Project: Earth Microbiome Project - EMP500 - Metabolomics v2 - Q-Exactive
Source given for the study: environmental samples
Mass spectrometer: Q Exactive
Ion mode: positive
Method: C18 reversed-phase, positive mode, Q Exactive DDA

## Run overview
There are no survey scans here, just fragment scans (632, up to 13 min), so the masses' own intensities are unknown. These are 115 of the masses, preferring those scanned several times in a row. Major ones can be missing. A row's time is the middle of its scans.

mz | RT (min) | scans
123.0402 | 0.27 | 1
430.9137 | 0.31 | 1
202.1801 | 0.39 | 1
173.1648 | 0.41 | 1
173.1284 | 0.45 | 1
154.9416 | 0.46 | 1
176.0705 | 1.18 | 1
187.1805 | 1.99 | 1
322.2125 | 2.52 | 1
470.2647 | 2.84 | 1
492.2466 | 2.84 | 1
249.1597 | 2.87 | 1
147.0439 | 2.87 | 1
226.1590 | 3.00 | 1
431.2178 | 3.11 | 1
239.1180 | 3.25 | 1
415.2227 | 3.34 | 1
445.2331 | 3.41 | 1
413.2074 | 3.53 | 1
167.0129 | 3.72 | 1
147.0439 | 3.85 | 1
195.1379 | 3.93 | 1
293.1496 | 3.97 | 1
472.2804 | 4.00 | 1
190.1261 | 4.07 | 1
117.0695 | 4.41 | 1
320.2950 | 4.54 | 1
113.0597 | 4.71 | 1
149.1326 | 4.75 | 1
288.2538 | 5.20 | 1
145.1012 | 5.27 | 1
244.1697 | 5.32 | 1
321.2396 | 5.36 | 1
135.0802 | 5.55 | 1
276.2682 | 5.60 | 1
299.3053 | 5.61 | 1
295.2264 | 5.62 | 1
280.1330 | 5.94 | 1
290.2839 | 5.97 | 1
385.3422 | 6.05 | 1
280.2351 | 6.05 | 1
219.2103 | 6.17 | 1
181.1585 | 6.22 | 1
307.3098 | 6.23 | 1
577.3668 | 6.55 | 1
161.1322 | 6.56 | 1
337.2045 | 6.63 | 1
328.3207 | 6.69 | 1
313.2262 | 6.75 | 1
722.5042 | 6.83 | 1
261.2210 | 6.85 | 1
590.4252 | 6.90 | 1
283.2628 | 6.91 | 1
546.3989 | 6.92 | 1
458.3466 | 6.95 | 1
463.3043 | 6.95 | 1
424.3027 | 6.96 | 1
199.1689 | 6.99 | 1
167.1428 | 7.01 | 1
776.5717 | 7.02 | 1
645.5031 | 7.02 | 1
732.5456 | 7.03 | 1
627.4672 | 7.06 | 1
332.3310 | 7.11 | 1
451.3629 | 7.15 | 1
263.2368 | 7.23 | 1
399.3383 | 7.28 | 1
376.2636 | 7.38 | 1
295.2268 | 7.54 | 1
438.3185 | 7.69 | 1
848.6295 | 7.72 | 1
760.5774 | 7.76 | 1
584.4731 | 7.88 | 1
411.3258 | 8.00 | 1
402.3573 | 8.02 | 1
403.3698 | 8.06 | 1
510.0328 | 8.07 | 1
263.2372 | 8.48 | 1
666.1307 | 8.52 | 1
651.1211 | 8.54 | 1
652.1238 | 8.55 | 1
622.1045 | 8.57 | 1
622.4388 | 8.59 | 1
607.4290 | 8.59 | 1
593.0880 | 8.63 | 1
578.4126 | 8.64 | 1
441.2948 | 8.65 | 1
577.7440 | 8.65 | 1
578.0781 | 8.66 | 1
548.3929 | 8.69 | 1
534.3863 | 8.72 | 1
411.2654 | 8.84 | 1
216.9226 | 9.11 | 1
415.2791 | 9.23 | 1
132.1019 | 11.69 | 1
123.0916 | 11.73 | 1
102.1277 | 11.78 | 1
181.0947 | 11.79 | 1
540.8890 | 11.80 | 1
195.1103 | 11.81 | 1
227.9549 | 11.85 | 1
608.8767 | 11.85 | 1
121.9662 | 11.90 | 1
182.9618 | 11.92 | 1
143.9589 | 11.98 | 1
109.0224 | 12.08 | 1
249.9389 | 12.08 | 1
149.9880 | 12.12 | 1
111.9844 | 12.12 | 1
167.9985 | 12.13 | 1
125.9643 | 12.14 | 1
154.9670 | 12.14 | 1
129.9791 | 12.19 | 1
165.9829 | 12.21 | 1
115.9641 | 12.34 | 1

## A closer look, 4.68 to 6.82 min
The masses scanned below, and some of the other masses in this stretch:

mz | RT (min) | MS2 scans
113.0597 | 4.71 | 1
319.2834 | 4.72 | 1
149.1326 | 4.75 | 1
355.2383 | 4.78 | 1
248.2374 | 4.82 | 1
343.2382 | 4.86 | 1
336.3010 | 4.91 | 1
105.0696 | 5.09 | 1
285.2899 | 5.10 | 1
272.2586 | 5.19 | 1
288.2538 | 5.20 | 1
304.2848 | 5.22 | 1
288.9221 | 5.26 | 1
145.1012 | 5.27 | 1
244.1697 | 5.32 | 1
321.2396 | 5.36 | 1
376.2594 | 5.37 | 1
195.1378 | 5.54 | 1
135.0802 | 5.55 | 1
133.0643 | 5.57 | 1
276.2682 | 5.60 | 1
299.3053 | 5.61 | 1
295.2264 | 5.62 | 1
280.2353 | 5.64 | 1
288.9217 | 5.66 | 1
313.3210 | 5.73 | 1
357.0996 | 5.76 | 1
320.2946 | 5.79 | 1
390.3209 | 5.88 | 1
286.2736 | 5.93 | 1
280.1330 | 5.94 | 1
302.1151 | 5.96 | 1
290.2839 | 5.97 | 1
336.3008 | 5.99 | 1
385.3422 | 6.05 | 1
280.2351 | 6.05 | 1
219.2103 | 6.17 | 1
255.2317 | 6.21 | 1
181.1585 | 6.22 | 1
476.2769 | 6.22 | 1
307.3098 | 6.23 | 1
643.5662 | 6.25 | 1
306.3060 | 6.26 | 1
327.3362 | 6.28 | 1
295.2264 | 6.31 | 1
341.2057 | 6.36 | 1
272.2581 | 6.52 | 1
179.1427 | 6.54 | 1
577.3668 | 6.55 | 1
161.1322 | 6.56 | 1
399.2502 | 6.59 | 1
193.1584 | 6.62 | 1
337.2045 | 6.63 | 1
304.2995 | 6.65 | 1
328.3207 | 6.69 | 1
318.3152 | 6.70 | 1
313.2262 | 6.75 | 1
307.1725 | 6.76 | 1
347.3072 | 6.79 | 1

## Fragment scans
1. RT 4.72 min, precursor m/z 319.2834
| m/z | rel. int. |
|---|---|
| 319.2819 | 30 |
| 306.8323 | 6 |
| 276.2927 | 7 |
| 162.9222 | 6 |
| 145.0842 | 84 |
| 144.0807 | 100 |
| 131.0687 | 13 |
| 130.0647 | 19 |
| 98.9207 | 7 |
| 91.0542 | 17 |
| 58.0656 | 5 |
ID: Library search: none. No confident formula. Small ions: 91.0542 C7H7+, 58.0656 C3H8N+. Often a marker: 91.0542 (benzyl or tropylium); isomers are possible.

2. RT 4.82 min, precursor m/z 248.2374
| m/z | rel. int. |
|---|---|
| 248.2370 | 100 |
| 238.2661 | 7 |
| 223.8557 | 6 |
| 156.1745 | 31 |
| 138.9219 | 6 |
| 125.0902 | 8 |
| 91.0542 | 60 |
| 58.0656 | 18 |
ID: [M]+ of C17H30N, probably Benzyl-dimethyl-octylammonium, CCCCCCCC[N+](C)(C)Cc1ccccc1. (p = 0.75). Class: Benzene and substituted derivatives.
Possible structures for C17H30N [M]+ (probability): Benzyl-dimethyl-octylammonium, CCCCCCCC[N+](C)(C)Cc1ccccc1, p=75% | not listed, p=25%
Assigned peaks: m/z 58.0656 C3H8N+ dimethyliminium | m/z 91.0542 C7H7+ benzyl/tropylium | m/z 156.1745 C10H22N+ | m/z 248.2370 C17H30N+ precursor

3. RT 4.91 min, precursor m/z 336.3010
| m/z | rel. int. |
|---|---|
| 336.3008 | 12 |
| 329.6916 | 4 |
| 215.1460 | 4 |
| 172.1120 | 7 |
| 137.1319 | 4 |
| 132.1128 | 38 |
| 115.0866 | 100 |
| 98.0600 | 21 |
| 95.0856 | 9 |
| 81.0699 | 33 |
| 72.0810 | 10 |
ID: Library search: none. Ranked ion formulas (unconfirmed): C20H38N3O+ 0.88. The first would be C20H37N3O as [M+H]+. Assuming C20H38N3O+: fragments: 172.1120 C12H14N+, 132.1128 C5H14N3O+, 115.0866 C5H11N2O+, 98.0600 C5H8NO+, 95.0856 C7H11+, 81.0699 C6H9+, 72.0810 C4H10N+.

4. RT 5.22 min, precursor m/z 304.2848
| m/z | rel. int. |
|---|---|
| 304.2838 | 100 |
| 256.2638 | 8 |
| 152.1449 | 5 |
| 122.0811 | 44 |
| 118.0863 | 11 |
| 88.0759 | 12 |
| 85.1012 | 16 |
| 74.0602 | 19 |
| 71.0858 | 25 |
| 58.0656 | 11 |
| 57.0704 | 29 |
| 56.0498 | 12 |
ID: C17H38NO3+; most likely C17H37NO3 as [M+H]+. No structure assigned. (p = 0.83). Class: Organonitrogen compounds.
Possible structures for C17H37NO3 [M+H]+ (probability): N,N-bis(2-hydroxyethyl)tridecan-1-amine oxide, CCCCCCCCCCCCC[N+]([O-])(CCO)CCO, p=49% | not listed, p=51%
Assigned peaks: m/z 56.0498 C3H6N+ | m/z 57.0704 C4H9+ | m/z 58.0656 C3H8N+ | m/z 71.0858 C5H11+ | m/z 74.0602 C3H8NO+ | m/z 85.1012 C6H13+ | m/z 88.0759 C4H10NO+ | m/z 118.0863 C5H12NO2+ | m/z 122.0811 C4H12NO3+ | m/z 256.2638 C16H34NO+ | m/z 304.2838 C17H38NO3+ precursor

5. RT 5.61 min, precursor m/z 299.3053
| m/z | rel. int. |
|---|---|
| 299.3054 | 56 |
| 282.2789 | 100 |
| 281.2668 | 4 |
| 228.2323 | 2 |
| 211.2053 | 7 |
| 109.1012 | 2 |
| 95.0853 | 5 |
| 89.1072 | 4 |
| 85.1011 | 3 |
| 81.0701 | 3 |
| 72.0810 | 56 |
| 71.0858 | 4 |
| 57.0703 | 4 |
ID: C18H39N2O+; most likely C18H38N2O as [M+H]+. No structure assigned. (p = 1.00). Class: Fatty Acyls.
Assigned peaks: m/z 57.0703 C4H9+ | m/z 71.0858 C5H11+ | m/z 72.0810 C4H10N+ | m/z 95.0853 C7H11+ | m/z 211.2053 C14H27O+ | m/z 282.2789 C18H36NO+ | m/z 299.3054 C18H39N2O+ precursor

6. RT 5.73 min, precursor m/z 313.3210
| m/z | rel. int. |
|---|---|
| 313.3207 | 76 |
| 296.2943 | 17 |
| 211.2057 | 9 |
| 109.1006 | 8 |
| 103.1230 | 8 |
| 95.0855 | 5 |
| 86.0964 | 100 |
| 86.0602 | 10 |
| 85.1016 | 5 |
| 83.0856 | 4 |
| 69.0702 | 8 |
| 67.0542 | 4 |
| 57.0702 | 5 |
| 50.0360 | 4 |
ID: C19H40N2O, [M+H]+, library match (level 2). SMILES CCCCCCCCCCCCCC(=O)NCCCCCN Chain isomers are possible.
Assigned peaks: m/z 57.0702 C4H9+ | m/z 69.0702 C5H9+ | m/z 85.1016 C6H13+ | m/z 86.0964 C5H12N+ | m/z 95.0855 C7H11+ | m/z 103.1230 C5H15N2+ | m/z 109.1006 C8H13+ | m/z 211.2057 C14H27O+ | m/z 296.2943 C19H38NO+ | m/z 313.3207 C19H41N2O+ precursor

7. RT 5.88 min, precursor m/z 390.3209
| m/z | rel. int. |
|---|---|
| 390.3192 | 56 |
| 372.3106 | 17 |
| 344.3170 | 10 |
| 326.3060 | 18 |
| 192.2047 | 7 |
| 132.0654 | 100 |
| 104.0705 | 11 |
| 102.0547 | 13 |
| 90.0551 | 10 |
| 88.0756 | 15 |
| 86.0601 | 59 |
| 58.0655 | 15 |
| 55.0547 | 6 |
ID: C21H44NO5+; most likely C21H43NO5 as [M+H]+. No structure assigned. (p = 0.96).
Possible structures for C21H43NO5 [M+H]+ (probability): CCCCCCCCCCCCCCC(O)C(O)C(CO)NC(C)C(=O)O (in silico), p=18% | not listed, p=82%
Assigned peaks: m/z 55.0547 C4H7+ | m/z 58.0655 C3H8N+ | m/z 86.0601 C4H8NO+ | m/z 88.0756 C4H10NO+ | m/z 90.0551 C3H8NO2+ | m/z 102.0547 C4H8NO2+ | m/z 104.0705 C4H10NO2+ | m/z 132.0654 C5H10NO3+ | m/z 326.3060 C20H40NO2+ | m/z 372.3106 C21H42NO4+ | m/z 390.3192 C21H44NO5+ precursor

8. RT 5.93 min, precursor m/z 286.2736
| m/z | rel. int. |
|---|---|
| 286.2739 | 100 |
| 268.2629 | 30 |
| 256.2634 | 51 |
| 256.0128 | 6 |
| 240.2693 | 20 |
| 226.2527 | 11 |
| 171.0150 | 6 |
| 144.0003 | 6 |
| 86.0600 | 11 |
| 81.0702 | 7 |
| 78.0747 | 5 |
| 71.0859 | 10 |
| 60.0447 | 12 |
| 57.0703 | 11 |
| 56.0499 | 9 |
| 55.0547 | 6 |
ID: Composition C17H36NO2+; not identified further. (p = 1.00).
Possible structures for C17H35NO2 [M+H]+ (probability): 3-dehydro-15-methylhexadecasphinganine, CC(C)CCCCCCCCCCCC(=O)C(N)CO, p=14% | 2-amino-1-hydroxyheptadecan-3-one, CCCCCCCCCCCCCCC(=O)C(N)CO, p=4% | not listed, p=82%
Assigned peaks: m/z 55.0547 C4H7+ | m/z 56.0499 C3H6N+ | m/z 57.0703 C4H9+ | m/z 60.0447 C2H6NO+ | m/z 71.0859 C5H11+ | m/z 81.0702 C6H9+ | m/z 86.0600 C4H8NO+ | m/z 226.2527 C15H32N+ | m/z 240.2693 C16H34N+ | m/z 256.2634 C16H34NO+ | m/z 268.2629 C17H34NO+ | m/z 286.2739 C17H36NO2+ precursor

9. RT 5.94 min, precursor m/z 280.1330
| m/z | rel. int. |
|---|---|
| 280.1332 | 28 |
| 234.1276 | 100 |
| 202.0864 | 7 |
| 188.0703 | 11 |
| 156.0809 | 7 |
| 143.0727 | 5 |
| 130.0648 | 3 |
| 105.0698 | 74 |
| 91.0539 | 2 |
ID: C18H18NO2+; most likely C18H17NO2 as [M+H]+. No structure assigned. (p = 1.00).
Assigned peaks: m/z 105.0698 C8H9+ | m/z 156.0809 C11H10N+ | m/z 188.0703 C11H10NO2+ | m/z 202.0864 C12H12NO2+ | m/z 234.1276 C17H16N+ | m/z 280.1332 C18H18NO2+ precursor

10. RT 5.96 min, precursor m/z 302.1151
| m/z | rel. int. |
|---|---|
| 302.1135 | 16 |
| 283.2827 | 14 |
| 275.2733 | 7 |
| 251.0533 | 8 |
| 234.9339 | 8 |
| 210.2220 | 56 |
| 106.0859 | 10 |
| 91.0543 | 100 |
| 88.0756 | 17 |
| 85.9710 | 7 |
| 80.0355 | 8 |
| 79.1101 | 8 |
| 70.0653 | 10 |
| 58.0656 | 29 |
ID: Elutes with scan 9, and together they fit one molecule, C18H17NO2, as [M+H]+ there and [M+Na]+ here. That would make the ion C18H17NNaO2+.
Assigned peaks: m/z 58.0656 C3H8N+ | m/z 70.0653 C4H8N+ | m/z 88.0756 C4H10NO+ | m/z 91.0543 C7H7+ | m/z 302.1135 C18H17NNaO2+ precursor

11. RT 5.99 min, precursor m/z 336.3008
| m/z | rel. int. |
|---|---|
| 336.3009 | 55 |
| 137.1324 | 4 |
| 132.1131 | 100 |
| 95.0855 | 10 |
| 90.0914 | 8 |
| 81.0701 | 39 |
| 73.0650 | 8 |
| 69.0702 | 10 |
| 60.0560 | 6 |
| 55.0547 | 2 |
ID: Best ion formula, uncertain: C20H38N3O+. (p = 0.79).
Assigned peaks: m/z 69.0702 C5H9+ | m/z 73.0650 C4H9O+ | m/z 81.0701 C6H9+ | m/z 90.0914 C4H12NO+ | m/z 95.0855 C7H11+ | m/z 132.1131 C5H14N3O+ | m/z 336.3009 C20H38N3O+ precursor

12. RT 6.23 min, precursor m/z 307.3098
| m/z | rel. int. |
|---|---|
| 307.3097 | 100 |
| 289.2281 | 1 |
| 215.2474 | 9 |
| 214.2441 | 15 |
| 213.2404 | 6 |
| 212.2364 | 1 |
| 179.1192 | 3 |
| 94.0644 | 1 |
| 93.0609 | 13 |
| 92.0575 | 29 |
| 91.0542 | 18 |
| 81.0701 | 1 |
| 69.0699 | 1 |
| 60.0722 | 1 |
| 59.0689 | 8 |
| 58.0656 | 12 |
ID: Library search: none. No confident formula. Small ions: 91.0542 C7H7+, 58.0656 C3H8N+. Often a marker: 91.0542 (benzyl or tropylium); isomers are possible.

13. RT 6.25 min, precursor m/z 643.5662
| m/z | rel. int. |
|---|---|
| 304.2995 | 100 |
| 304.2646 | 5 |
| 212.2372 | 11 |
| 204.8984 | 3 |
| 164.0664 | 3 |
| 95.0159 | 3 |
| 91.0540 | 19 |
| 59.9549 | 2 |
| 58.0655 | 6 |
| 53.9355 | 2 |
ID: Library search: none. No confident formula. Small ions: 91.0540 C7H7+, 58.0655 C3H8N+. Often a marker: 91.0540 (benzyl or tropylium); isomers are possible.

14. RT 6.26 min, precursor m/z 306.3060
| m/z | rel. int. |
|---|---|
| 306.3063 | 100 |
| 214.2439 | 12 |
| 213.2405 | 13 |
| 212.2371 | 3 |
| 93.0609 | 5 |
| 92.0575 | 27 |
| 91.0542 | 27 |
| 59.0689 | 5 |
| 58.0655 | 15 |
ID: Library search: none. No confident formula. Small ions: 91.0542 C7H7+, 58.0655 C3H8N+. Often a marker: 91.0542 (benzyl or tropylium); isomers are possible.

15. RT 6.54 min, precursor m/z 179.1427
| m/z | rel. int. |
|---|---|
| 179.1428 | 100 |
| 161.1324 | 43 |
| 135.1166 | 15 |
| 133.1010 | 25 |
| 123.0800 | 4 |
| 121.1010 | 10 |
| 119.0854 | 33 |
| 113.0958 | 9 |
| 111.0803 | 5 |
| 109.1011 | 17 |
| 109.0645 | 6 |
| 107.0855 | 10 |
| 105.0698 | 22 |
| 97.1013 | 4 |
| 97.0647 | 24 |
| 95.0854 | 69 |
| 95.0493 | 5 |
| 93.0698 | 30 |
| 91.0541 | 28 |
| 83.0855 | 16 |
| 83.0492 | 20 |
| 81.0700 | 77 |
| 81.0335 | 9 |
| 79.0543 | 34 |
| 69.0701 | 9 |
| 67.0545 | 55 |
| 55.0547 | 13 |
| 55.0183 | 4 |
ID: Composition C12H19O+; not identified further. (p = 1.00).
Assigned peaks: m/z 55.0183 C3H3O+ | m/z 55.0547 C4H7+ | m/z 67.0545 C5H7+ | m/z 69.0701 C5H9+ | m/z 79.0543 C6H7+ | m/z 81.0335 C5H5O+ | m/z 81.0700 C6H9+ | m/z 83.0492 C5H7O+ | m/z 83.0855 C6H11+ | m/z 91.0541 C7H7+ | m/z 93.0698 C7H9+ | m/z 95.0493 C6H7O+ | m/z 95.0854 C7H11+ | m/z 97.0647 C6H9O+ | m/z 97.1013 C7H13+ | m/z 105.0698 C8H9+ | m/z 107.0855 C8H11+ | m/z 109.0645 C7H9O+ | m/z 109.1011 C8H13+ | m/z 111.0803 C7H11O+ | m/z 113.0958 C7H13O+ | m/z 119.0854 C9H11+ | m/z 121.1010 C9H13+ | m/z 123.0800 C8H11O+ | m/z 133.1010 C10H13+ | m/z 135.1166 C10H15+ | m/z 161.1324 C12H17+ | m/z 179.1428 C12H19O+ precursor

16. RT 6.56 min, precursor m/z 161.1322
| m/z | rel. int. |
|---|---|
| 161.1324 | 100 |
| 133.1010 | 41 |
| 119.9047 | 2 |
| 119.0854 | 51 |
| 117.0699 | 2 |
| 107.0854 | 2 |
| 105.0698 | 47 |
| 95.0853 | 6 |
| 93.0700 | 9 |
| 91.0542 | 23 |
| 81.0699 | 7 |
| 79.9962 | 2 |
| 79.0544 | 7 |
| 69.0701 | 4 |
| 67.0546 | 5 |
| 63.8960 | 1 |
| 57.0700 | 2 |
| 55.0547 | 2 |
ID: Composition C12H17+; not identified further. (p = 0.99).
Assigned peaks: m/z 55.0547 C4H7+ | m/z 67.0546 C5H7+ | m/z 69.0701 C5H9+ | m/z 79.0544 C6H7+ | m/z 81.0699 C6H9+ | m/z 91.0542 C7H7+ | m/z 93.0700 C7H9+ | m/z 95.0853 C7H11+ | m/z 105.0698 C8H9+ | m/z 117.0699 C9H9+ | m/z 119.0854 C9H11+ | m/z 133.1010 C10H13+ | m/z 161.1324 C12H17+ precursor

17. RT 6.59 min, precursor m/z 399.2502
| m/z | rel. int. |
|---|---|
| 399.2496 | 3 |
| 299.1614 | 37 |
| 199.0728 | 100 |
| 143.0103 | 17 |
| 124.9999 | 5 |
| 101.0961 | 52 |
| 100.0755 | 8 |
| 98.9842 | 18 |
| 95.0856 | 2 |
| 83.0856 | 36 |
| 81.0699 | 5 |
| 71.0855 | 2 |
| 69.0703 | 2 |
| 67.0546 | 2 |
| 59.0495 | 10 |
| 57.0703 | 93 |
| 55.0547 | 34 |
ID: [M+H]+ of C18H39O7P: Tri(butoxyethyl)phosphate, CCCCOCCOP(=O)(OCCOCCCC)OCCOCCCC. (p = 0.97).
Possible structures for C18H39O7P [M+H]+ (probability): Tri(butoxyethyl)phosphate, CCCCOCCOP(=O)(OCCOCCCC)OCCOCCCC, p=97% | not listed, p=3%
Assigned peaks: m/z 55.0547 C4H7+ | m/z 57.0703 C4H9+ from *CCCC | m/z 59.0495 C3H7O+ | m/z 81.0699 C6H9+ | m/z 83.0856 C6H11+ | m/z 98.9842 H4O4P+ | m/z 101.0961 C6H13O+ from *CCOCCCC | m/z 124.9999 C2H6O4P+ | m/z 143.0103 C2H8O5P+ | m/z 199.0728 C6H16O5P+ | m/z 299.1614 C12H28O6P+ from *OP(=O)(OCCOCCCC)OCCOCCCC | m/z 399.2496 C18H40O7P+ precursor

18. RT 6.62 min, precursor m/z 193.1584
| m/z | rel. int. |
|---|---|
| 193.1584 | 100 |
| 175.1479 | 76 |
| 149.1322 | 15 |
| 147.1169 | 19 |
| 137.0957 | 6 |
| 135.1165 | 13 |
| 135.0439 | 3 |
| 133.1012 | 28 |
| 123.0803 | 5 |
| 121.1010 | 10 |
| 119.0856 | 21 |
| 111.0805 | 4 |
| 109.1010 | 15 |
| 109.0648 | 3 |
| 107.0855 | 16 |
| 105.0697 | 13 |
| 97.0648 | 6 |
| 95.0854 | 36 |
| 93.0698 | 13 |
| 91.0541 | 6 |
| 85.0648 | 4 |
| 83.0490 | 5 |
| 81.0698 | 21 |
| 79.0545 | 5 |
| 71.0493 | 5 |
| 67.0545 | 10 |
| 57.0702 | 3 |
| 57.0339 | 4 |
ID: Level 3: related to the [M+H-2H2O]+ ion of 12-Hydroxy lauric acid, O=C(O)CCCCCCCCCCCO, with +C (+12.0000 Da). That gives C13H21O+.
Assigned peaks: m/z 57.0339 C3H5O+ | m/z 57.0702 C4H9+ | m/z 67.0545 C5H7+ | m/z 71.0493 C4H7O+ | m/z 79.0545 C6H7+ | m/z 81.0698 C6H9+ | m/z 83.0490 C5H7O+ | m/z 85.0648 C5H9O+ | m/z 91.0541 C7H7+ | m/z 93.0698 C7H9+ | m/z 95.0854 C7H11+ | m/z 97.0648 C6H9O+ | m/z 105.0697 C8H9+ | m/z 107.0855 C8H11+ | m/z 109.0648 C7H9O+ | m/z 109.1010 C8H13+ | m/z 111.0805 C7H11O+ | m/z 119.0856 C9H11+ | m/z 121.1010 C9H13+ | m/z 123.0803 C8H11O+ | m/z 133.1012 C10H13+ | m/z 135.1165 C10H15+ | m/z 137.0957 C9H13O+ | m/z 147.1169 C11H15+ | m/z 149.1322 C11H17+ | m/z 175.1479 C13H19+ | m/z 193.1584 C13H21O+ precursor

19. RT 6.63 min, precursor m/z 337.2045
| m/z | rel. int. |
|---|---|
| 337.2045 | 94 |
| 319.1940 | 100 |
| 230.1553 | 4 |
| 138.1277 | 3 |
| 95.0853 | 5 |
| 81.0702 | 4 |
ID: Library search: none. Ranked ion formulas (unconfirmed): C16H33O5S+ 0.38; C17H29N4OS+ 0.34. Losses from the precursor: H2O to 319.1940. Small ions: 95.0853 C7H11+.

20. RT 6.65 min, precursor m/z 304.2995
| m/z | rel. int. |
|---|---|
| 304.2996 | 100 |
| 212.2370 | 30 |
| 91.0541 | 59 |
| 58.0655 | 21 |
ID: [M]+ of C21H38N: Benzododecinium, CCCCCCCCCCCC[N+](C)(C)Cc1ccccc1, or an isomer much like it. (p = 0.97). Class: Benzene and substituted derivatives.
Assigned peaks: m/z 58.0655 C3H8N+ | m/z 91.0541 C7H7+ | m/z 212.2370 C14H30N+ | m/z 304.2996 C21H38N+ precursor

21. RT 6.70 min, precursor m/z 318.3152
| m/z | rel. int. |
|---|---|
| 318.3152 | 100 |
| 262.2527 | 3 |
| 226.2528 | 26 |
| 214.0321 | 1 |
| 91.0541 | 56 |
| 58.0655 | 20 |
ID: Likely Benzalkonium, CCCCCCCCCCCCC[N+](C)(C)Cc1ccccc1 or a close isomer (C22H40N, [M]+). (p = 0.79). Class: Benzene and substituted derivatives.
Assigned peaks: m/z 58.0655 C3H8N+ | m/z 91.0541 C7H7+ | m/z 226.2528 C15H32N+ | m/z 262.2527 C18H32N+ | m/z 318.3152 C22H40N+ precursor

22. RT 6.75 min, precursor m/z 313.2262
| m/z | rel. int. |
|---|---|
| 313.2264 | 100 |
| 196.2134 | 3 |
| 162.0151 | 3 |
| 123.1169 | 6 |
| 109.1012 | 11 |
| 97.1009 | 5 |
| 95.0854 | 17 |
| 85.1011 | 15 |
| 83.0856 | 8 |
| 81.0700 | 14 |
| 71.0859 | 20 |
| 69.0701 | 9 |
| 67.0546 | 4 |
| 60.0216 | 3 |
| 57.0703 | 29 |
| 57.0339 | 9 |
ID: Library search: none. Ranked ion formulas (unconfirmed): C20H29N2O+ 0.44. Small ions: 123.1169 C9H15+, 109.1012 C8H13+, 97.1009 C7H13+, 95.0854 C7H11+, 85.1011 C6H13+, 83.0856 C6H11+, 81.0700 C6H9+, 71.0859 C5H11+, 69.0701 C5H9+, 67.0546 C5H7+, 57.0703 C4H9+, 57.0339 C3H5O+.

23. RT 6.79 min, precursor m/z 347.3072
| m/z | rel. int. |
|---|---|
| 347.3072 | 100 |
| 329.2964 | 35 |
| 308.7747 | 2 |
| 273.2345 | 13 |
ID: [M+H]+ of C20H43O2P; a weak lead is didecylphosphinic acid, CCCCCCCCCCP(=O)(O)CCCCCCCCCC or something close to it. (p = 0.66)

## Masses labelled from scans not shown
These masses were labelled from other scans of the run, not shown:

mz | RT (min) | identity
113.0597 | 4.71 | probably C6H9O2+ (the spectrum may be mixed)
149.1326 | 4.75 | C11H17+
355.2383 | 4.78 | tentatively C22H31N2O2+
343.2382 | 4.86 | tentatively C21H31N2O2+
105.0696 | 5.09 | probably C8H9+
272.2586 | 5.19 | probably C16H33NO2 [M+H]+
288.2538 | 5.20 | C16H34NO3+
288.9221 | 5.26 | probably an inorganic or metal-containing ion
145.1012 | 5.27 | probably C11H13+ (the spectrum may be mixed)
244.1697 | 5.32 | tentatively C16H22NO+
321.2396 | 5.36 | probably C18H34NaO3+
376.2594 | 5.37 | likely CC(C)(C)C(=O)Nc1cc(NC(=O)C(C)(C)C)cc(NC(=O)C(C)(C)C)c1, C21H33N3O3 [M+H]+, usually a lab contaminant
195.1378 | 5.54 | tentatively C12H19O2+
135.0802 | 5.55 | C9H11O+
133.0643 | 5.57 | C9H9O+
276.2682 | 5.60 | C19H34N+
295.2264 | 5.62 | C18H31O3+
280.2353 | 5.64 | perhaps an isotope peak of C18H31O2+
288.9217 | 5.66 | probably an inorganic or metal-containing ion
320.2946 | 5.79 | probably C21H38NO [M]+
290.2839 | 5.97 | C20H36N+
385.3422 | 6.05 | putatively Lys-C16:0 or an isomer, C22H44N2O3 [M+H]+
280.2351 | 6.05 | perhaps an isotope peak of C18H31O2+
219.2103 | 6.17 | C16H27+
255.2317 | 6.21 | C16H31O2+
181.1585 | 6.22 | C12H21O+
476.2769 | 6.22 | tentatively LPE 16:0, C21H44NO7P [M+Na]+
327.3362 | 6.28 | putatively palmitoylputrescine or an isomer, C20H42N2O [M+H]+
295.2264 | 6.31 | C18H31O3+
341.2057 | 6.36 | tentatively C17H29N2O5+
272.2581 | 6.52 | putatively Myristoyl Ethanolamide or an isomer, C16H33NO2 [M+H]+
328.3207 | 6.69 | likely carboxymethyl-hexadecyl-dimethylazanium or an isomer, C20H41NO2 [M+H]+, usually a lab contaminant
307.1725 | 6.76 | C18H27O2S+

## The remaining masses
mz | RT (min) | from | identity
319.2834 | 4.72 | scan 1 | not assigned
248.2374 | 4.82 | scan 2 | likely Benzyl-dimethyl-octylammonium, C17H30N [M]+, usually a lab contaminant
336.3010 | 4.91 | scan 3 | not assigned
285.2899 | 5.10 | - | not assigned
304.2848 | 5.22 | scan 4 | probably C17H37NO3 [M+H]+
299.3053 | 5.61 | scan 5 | probably C18H38N2O [M+H]+
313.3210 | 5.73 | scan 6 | putatively CCCCCCCCCCCCCC(=O)NCCCCCN or an isomer, C19H40N2O [M+H]+
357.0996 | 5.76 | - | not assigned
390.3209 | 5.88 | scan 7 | probably C21H43NO5 [M+H]+
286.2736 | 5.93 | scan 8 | C17H36NO2+
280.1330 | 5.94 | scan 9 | probably C18H17NO2 [M+H]+
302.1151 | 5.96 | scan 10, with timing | probably [M+Na]+ of the molecule that gives 280.1330 (C18H17NO2)
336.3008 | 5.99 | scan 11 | tentatively C20H38N3O+
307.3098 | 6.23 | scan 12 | not assigned
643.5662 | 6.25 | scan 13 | not assigned
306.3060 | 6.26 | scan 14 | not assigned
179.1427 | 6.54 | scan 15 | C12H19O+
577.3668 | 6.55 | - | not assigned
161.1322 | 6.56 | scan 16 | C12H17+
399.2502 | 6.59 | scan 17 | Tri(butoxyethyl)phosphate, C18H39O7P [M+H]+, usually a lab contaminant
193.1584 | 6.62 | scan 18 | C13H21O+
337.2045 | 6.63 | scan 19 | not assigned
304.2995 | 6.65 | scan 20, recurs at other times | Benzododecinium or an isomer, C21H38N [M]+, usually a lab contaminant (perhaps background, or a peak's tail)
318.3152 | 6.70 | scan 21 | likely Benzalkonium or an isomer, C22H40N [M]+, usually a lab contaminant
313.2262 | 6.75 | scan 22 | not assigned
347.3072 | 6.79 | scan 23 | tentatively didecylphosphinic acid or an isomer, C20H43O2P [M+H]+, usually a lab contaminant

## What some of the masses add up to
- At 5.94 min, 2 masses probably come from one molecule, C18H17NO2: 280.1330 [M+H]+ and 302.1151 [M+Na]+.